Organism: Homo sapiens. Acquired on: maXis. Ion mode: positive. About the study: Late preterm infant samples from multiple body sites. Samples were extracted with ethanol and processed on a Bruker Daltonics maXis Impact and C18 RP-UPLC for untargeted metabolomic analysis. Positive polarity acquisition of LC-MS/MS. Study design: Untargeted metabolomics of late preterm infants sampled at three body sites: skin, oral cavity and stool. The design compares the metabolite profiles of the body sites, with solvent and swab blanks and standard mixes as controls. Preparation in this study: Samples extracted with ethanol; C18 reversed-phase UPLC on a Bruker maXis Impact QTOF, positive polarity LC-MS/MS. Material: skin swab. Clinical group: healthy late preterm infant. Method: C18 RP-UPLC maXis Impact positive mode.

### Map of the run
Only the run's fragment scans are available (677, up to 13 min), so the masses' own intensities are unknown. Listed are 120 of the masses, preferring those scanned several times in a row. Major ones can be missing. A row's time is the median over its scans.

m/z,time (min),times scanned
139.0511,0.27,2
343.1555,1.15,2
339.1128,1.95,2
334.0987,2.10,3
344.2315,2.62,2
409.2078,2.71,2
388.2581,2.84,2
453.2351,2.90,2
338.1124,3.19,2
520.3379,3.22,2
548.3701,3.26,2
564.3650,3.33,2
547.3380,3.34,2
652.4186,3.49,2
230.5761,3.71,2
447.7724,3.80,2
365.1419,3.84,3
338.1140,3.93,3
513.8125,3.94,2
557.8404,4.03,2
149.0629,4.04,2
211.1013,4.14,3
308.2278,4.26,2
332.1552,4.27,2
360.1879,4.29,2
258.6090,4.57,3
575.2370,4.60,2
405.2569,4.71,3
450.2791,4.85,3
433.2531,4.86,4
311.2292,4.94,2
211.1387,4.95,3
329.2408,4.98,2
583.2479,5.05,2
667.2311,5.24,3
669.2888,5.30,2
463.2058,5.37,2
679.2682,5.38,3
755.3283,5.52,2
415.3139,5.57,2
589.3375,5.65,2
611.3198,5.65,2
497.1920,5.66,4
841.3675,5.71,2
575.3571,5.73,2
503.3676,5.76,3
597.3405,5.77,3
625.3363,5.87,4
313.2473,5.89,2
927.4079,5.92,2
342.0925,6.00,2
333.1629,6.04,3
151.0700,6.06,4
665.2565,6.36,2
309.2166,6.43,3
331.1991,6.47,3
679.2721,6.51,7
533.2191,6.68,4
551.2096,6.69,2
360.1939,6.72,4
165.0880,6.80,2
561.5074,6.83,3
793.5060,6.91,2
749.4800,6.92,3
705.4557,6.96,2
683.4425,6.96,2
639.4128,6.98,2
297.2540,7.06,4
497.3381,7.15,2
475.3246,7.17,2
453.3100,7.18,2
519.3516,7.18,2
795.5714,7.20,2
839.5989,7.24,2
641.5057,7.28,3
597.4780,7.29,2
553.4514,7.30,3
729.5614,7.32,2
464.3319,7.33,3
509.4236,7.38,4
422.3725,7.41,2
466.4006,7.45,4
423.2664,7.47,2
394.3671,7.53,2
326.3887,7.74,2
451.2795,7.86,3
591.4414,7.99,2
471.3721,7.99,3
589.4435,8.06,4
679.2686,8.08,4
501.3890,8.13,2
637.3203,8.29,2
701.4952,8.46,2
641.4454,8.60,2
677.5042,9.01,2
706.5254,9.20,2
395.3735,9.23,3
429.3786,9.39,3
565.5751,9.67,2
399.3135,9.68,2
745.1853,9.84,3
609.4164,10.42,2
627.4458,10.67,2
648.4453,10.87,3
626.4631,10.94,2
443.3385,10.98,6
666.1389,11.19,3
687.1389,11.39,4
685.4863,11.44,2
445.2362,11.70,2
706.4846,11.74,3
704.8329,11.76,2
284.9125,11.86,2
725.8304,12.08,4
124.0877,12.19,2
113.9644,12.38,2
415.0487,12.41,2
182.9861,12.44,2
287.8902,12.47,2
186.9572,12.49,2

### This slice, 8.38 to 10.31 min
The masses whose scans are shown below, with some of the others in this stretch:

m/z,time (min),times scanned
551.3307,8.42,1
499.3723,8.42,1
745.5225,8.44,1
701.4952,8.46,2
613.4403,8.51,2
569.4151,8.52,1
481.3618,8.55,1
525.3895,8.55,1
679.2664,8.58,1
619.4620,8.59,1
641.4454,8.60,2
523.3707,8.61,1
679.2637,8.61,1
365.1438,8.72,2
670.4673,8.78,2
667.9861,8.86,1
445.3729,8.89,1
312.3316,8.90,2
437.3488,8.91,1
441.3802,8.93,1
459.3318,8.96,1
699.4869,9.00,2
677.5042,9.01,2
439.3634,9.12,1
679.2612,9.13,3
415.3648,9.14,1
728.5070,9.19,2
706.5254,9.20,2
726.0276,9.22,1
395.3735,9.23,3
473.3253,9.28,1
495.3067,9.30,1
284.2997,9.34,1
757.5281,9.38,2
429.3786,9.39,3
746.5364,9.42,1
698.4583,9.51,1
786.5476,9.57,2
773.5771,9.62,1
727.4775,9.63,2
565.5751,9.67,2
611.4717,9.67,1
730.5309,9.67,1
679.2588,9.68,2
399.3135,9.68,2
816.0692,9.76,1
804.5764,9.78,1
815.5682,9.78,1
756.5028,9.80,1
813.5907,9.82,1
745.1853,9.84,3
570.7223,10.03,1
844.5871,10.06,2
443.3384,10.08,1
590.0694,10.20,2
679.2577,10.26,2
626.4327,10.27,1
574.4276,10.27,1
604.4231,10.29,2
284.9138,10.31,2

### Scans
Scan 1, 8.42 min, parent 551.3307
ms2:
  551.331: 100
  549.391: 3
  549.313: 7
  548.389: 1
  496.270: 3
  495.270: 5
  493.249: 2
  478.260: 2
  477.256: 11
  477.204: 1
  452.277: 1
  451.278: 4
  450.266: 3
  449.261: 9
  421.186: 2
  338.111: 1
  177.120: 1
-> Likely formula C33H43FN2O4 ([M+H]+, ion C33H44FN2O4+). A better scan would help confirm this.
Candidates for C33H43FN2O4 [M+H]+, with the chance of each: Cc1nc2c(cc(C3CCC(C)(C)CC3)n2C)c(-c2cc(F)c3c(c2C)CCCO3)c1C(OC(C)(C)C)C(=O)O: 0.27 | other: 0.73
Annotated peaks: 551.331 = C33H44FN2O4+ precursor | 495.270 = C29H36FN2O4+ loss of C4H8 | 493.249 = C29H34FN2O4+ loss of C4H10 | 477.256 = C29H34FN2O3+ loss of C4H10O | 421.186 = C26H26FO4+

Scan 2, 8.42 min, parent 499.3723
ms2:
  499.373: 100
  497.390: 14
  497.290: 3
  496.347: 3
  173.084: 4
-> Ion formula probably C30H52NaO4+. A better scan would help confirm this.

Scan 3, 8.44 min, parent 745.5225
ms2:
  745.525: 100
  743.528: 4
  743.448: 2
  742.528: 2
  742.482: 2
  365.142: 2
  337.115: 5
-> Ion formula probably C38H79KN2O7P+. This ion alone may not settle the call.

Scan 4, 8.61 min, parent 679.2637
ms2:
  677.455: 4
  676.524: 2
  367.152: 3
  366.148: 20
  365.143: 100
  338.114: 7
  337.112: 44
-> Formula candidates: C33H43O15+, score 0.24.

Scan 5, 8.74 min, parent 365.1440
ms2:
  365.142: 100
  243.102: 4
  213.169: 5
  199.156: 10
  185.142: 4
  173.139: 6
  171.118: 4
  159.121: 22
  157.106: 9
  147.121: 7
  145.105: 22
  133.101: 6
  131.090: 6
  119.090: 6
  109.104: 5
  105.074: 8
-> Formula candidates: C20H21N4OS+, score 0.40.

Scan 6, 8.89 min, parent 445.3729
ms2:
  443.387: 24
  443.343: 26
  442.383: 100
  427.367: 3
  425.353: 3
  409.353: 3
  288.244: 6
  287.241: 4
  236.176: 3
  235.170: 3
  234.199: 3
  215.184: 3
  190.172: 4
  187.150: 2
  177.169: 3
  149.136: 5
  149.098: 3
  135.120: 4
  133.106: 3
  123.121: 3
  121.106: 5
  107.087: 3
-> Ion formula probably C29H49O3+. A better scan would help confirm this. Much of the strong signal is not assigned to this ion.

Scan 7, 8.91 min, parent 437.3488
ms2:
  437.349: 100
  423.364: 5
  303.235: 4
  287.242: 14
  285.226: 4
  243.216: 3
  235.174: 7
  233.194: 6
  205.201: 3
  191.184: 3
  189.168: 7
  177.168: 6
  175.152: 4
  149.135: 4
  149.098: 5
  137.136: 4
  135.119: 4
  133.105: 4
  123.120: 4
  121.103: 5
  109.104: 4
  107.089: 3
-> Fragments with one fitting formula: 121.103 C9H13+.

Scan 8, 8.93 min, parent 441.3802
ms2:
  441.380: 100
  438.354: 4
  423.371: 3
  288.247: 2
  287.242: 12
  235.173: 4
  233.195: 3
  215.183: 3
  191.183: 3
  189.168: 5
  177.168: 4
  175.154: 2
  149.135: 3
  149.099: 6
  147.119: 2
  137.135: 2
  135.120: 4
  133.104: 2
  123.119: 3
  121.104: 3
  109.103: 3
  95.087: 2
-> Mass differences fit H2O to 423.371. Fragments with one fitting formula: 109.103 C8H13+, 95.087 C7H11+.

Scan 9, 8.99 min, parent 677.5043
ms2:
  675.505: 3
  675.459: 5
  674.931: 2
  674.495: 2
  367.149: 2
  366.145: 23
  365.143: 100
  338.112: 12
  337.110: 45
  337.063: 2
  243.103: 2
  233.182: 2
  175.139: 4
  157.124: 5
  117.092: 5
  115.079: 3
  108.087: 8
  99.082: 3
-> Ion formula probably C37H70N2NaO7+. A better scan would help confirm this.

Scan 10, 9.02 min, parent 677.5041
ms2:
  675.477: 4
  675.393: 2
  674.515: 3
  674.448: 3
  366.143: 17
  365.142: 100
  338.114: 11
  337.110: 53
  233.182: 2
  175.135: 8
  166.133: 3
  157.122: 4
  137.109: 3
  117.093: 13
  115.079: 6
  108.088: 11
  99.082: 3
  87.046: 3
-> Ion formula probably C37H70N2NaO7+. A better scan would help confirm this.

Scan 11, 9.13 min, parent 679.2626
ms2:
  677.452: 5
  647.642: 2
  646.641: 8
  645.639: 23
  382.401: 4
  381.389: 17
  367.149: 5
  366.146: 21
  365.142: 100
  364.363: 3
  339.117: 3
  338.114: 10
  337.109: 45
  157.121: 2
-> Formula candidates: C33H43O15+, score 0.27.

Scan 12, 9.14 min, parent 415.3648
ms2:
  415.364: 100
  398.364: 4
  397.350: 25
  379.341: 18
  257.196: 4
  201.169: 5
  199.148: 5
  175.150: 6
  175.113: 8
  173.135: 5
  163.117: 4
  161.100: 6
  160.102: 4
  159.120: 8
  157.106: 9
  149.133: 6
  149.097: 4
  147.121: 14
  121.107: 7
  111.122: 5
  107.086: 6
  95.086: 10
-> Mass differences fit 2 H2O to 379.341. Fragments with one fitting formula: 149.133 C11H17+, 107.086 C8H11+.

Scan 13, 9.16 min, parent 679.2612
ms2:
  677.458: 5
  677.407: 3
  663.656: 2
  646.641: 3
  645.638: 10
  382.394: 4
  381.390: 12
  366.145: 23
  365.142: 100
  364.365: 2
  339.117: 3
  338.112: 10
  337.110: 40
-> Formula candidates: C33H43O15+, score 0.37.

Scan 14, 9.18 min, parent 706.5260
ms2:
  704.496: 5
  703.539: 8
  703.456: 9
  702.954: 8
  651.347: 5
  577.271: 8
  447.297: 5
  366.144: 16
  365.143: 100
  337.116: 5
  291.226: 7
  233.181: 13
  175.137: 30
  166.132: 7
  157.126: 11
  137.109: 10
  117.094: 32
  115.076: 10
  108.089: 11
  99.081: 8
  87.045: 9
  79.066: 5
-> Ion formula probably C41H73NO6P+. This ion alone may not settle the call.

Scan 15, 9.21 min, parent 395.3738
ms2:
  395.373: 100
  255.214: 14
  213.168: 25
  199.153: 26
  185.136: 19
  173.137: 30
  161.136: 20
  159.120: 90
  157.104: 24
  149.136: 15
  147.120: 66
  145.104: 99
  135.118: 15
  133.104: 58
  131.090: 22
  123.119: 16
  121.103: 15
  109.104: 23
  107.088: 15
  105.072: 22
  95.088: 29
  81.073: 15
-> Fragments with one fitting formula: 135.118 C10H15+, 121.103 C9H13+.

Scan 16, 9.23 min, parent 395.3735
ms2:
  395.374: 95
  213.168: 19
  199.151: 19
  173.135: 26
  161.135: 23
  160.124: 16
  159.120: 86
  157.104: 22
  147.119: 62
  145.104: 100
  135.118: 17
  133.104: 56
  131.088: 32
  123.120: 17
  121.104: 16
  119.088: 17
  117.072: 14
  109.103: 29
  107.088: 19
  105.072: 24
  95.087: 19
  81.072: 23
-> Fragments with one fitting formula: 135.118 C10H15+, 109.103 C8H13+, 95.087 C7H11+, 81.072 C6H9+.

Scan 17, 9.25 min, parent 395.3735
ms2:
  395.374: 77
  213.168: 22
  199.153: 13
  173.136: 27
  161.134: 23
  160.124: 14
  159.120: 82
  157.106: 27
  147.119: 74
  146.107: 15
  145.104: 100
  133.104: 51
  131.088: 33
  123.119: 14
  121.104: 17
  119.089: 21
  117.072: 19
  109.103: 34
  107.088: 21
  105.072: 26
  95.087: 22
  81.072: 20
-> Fragments with one fitting formula: 123.119 C9H15+, 109.103 C8H13+, 95.087 C7H11+.

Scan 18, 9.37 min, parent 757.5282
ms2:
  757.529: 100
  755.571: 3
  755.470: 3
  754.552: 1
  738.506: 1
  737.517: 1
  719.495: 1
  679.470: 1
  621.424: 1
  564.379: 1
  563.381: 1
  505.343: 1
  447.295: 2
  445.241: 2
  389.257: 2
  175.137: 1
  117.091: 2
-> Ion formula probably C42H75N2NaO6P+. This ion alone may not settle the call.

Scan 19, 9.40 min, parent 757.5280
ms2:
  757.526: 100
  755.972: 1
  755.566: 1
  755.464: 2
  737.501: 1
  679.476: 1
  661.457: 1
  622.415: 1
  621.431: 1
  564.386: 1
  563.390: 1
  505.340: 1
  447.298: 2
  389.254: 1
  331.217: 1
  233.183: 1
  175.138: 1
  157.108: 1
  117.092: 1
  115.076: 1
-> Ion formula probably C42H75N2NaO6P+. This ion alone may not settle the call.
Annotated peaks: 757.526 = C42H75N2NaO6P+ precursor | 679.476 = C36H69N2NaO6P+ loss of C6H6 | 117.092 = C6H13O2+ | 115.076 = C6H11O2+

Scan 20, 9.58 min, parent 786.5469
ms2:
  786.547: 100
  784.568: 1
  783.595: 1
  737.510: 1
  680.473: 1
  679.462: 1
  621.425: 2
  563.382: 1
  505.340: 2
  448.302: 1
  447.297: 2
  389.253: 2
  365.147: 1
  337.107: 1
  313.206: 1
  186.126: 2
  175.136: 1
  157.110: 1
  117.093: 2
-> A weak lead: PC O-36:6, C44H78NO7P, [M+Na]+. This ion alone may not settle the call.
Annotated peaks: 786.547 = C44H78NNaO7P+ precursor | 447.297 = C25H45NaO3P+ | 186.126 = C11H17NNa+ | 117.093 = C6H13O2+

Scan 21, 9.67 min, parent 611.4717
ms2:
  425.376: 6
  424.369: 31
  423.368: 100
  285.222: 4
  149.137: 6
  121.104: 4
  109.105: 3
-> Likely formula C39H62O5 ([M+H]+, ion C39H63O5+). Class: Prenol lipids.
Annotated peaks: 425.376 = C30H49O+ | 423.368 = C30H47O+ | 285.222 = C20H29O+

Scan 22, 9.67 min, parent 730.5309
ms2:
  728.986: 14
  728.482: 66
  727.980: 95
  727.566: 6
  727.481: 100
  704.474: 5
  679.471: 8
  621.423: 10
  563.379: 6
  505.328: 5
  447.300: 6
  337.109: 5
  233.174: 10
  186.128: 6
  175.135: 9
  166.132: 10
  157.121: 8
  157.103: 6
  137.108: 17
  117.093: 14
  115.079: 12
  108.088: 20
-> Fragments with one fitting formula: 137.108 C8H13N2+, 117.093 C6H13O2+.

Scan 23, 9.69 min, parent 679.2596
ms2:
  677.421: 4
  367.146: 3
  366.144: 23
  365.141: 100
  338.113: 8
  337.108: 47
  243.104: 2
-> Formula candidates: C33H43O15+, score 0.36.

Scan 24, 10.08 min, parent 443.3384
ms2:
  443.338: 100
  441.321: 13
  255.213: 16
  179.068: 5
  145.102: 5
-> Ion formula probably C26H43N4O2+.
Annotated peaks: 443.338 = C26H43N4O2+ precursor | 255.213 = C19H27+ | 145.102 = C11H13+

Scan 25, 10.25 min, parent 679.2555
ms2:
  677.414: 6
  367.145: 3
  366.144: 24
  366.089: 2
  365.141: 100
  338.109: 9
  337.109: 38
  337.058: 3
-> Formula candidates: C33H43O15+, score 0.16; C40H39O10+, score 0.09.

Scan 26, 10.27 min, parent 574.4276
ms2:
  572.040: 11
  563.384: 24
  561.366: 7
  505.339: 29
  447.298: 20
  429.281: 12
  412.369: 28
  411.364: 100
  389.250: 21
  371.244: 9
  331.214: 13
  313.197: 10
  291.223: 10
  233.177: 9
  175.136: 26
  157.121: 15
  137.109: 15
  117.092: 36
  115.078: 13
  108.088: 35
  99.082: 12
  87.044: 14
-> Fragments with one fitting formula: 137.109 C8H13N2+, 87.044 C4H7O2+.

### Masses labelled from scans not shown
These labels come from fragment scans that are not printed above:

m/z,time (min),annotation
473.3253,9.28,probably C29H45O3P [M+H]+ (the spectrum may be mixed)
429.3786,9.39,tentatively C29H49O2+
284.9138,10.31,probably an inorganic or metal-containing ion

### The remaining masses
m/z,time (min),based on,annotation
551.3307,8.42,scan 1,probably C33H43FN2O4 [M+H]+
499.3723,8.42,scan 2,tentatively C30H52NaO4+
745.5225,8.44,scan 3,tentatively C38H79KN2O7P+
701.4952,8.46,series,"probably an ethoxylated polymer, one of a series with steps of C2H4O"
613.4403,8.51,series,"probably an ethoxylated polymer, one of a series with steps of C2H4O"
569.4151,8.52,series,"probably an ethoxylated polymer, one of a series with steps of C2H4O"
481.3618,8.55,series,"probably an ethoxylated polymer, one of a series with steps of C2H4O"
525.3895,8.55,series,"probably an ethoxylated polymer, one of a series with steps of C2H4O"
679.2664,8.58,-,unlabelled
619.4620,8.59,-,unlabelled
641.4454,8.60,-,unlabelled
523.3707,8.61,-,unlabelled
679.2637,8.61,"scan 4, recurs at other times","unlabelled (perhaps background, or a peak's tail)"
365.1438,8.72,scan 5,unlabelled
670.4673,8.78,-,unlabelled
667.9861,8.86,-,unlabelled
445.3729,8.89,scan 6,tentatively C29H49O3+ (the spectrum may be mixed)
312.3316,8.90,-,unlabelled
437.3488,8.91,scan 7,unlabelled
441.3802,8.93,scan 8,unlabelled
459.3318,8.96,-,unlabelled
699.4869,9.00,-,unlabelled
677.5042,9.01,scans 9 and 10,tentatively C37H70N2NaO7+
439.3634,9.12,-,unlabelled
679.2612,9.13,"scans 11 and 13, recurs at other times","unlabelled (perhaps background, or a peak's tail)"
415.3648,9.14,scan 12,unlabelled
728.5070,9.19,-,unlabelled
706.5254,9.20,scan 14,tentatively C41H73NO6P+
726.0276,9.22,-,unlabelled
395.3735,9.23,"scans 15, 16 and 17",unlabelled
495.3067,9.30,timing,probably [M+Na]+ of the molecule that gives 473.3253 (C29H45O3P)
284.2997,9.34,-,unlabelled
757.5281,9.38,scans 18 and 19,tentatively C42H75N2NaO6P+
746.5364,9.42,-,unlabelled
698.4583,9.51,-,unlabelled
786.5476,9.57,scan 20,"tentatively PC O-36:6, C44H78NO7P [M+Na]+"
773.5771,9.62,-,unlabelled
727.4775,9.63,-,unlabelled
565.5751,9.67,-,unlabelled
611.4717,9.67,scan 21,probably C39H62O5 [M+H]+
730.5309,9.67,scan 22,unlabelled
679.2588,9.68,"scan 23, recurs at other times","unlabelled (perhaps background, or a peak's tail)"
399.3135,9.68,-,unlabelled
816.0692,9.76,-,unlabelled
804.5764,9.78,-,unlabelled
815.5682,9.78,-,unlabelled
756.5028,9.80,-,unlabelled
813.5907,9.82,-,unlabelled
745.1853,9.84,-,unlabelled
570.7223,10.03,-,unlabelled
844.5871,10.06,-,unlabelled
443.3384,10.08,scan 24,tentatively C26H43N4O2+
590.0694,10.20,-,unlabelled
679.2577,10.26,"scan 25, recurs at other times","unlabelled (perhaps background, or a peak's tail)"
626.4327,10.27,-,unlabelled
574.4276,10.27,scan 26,unlabelled
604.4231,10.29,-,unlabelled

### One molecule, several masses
- At 9.28 min, 2 masses probably come from one molecule, C29H45O3P: 473.3253 [M+H]+ and 495.3067 [M+Na]+.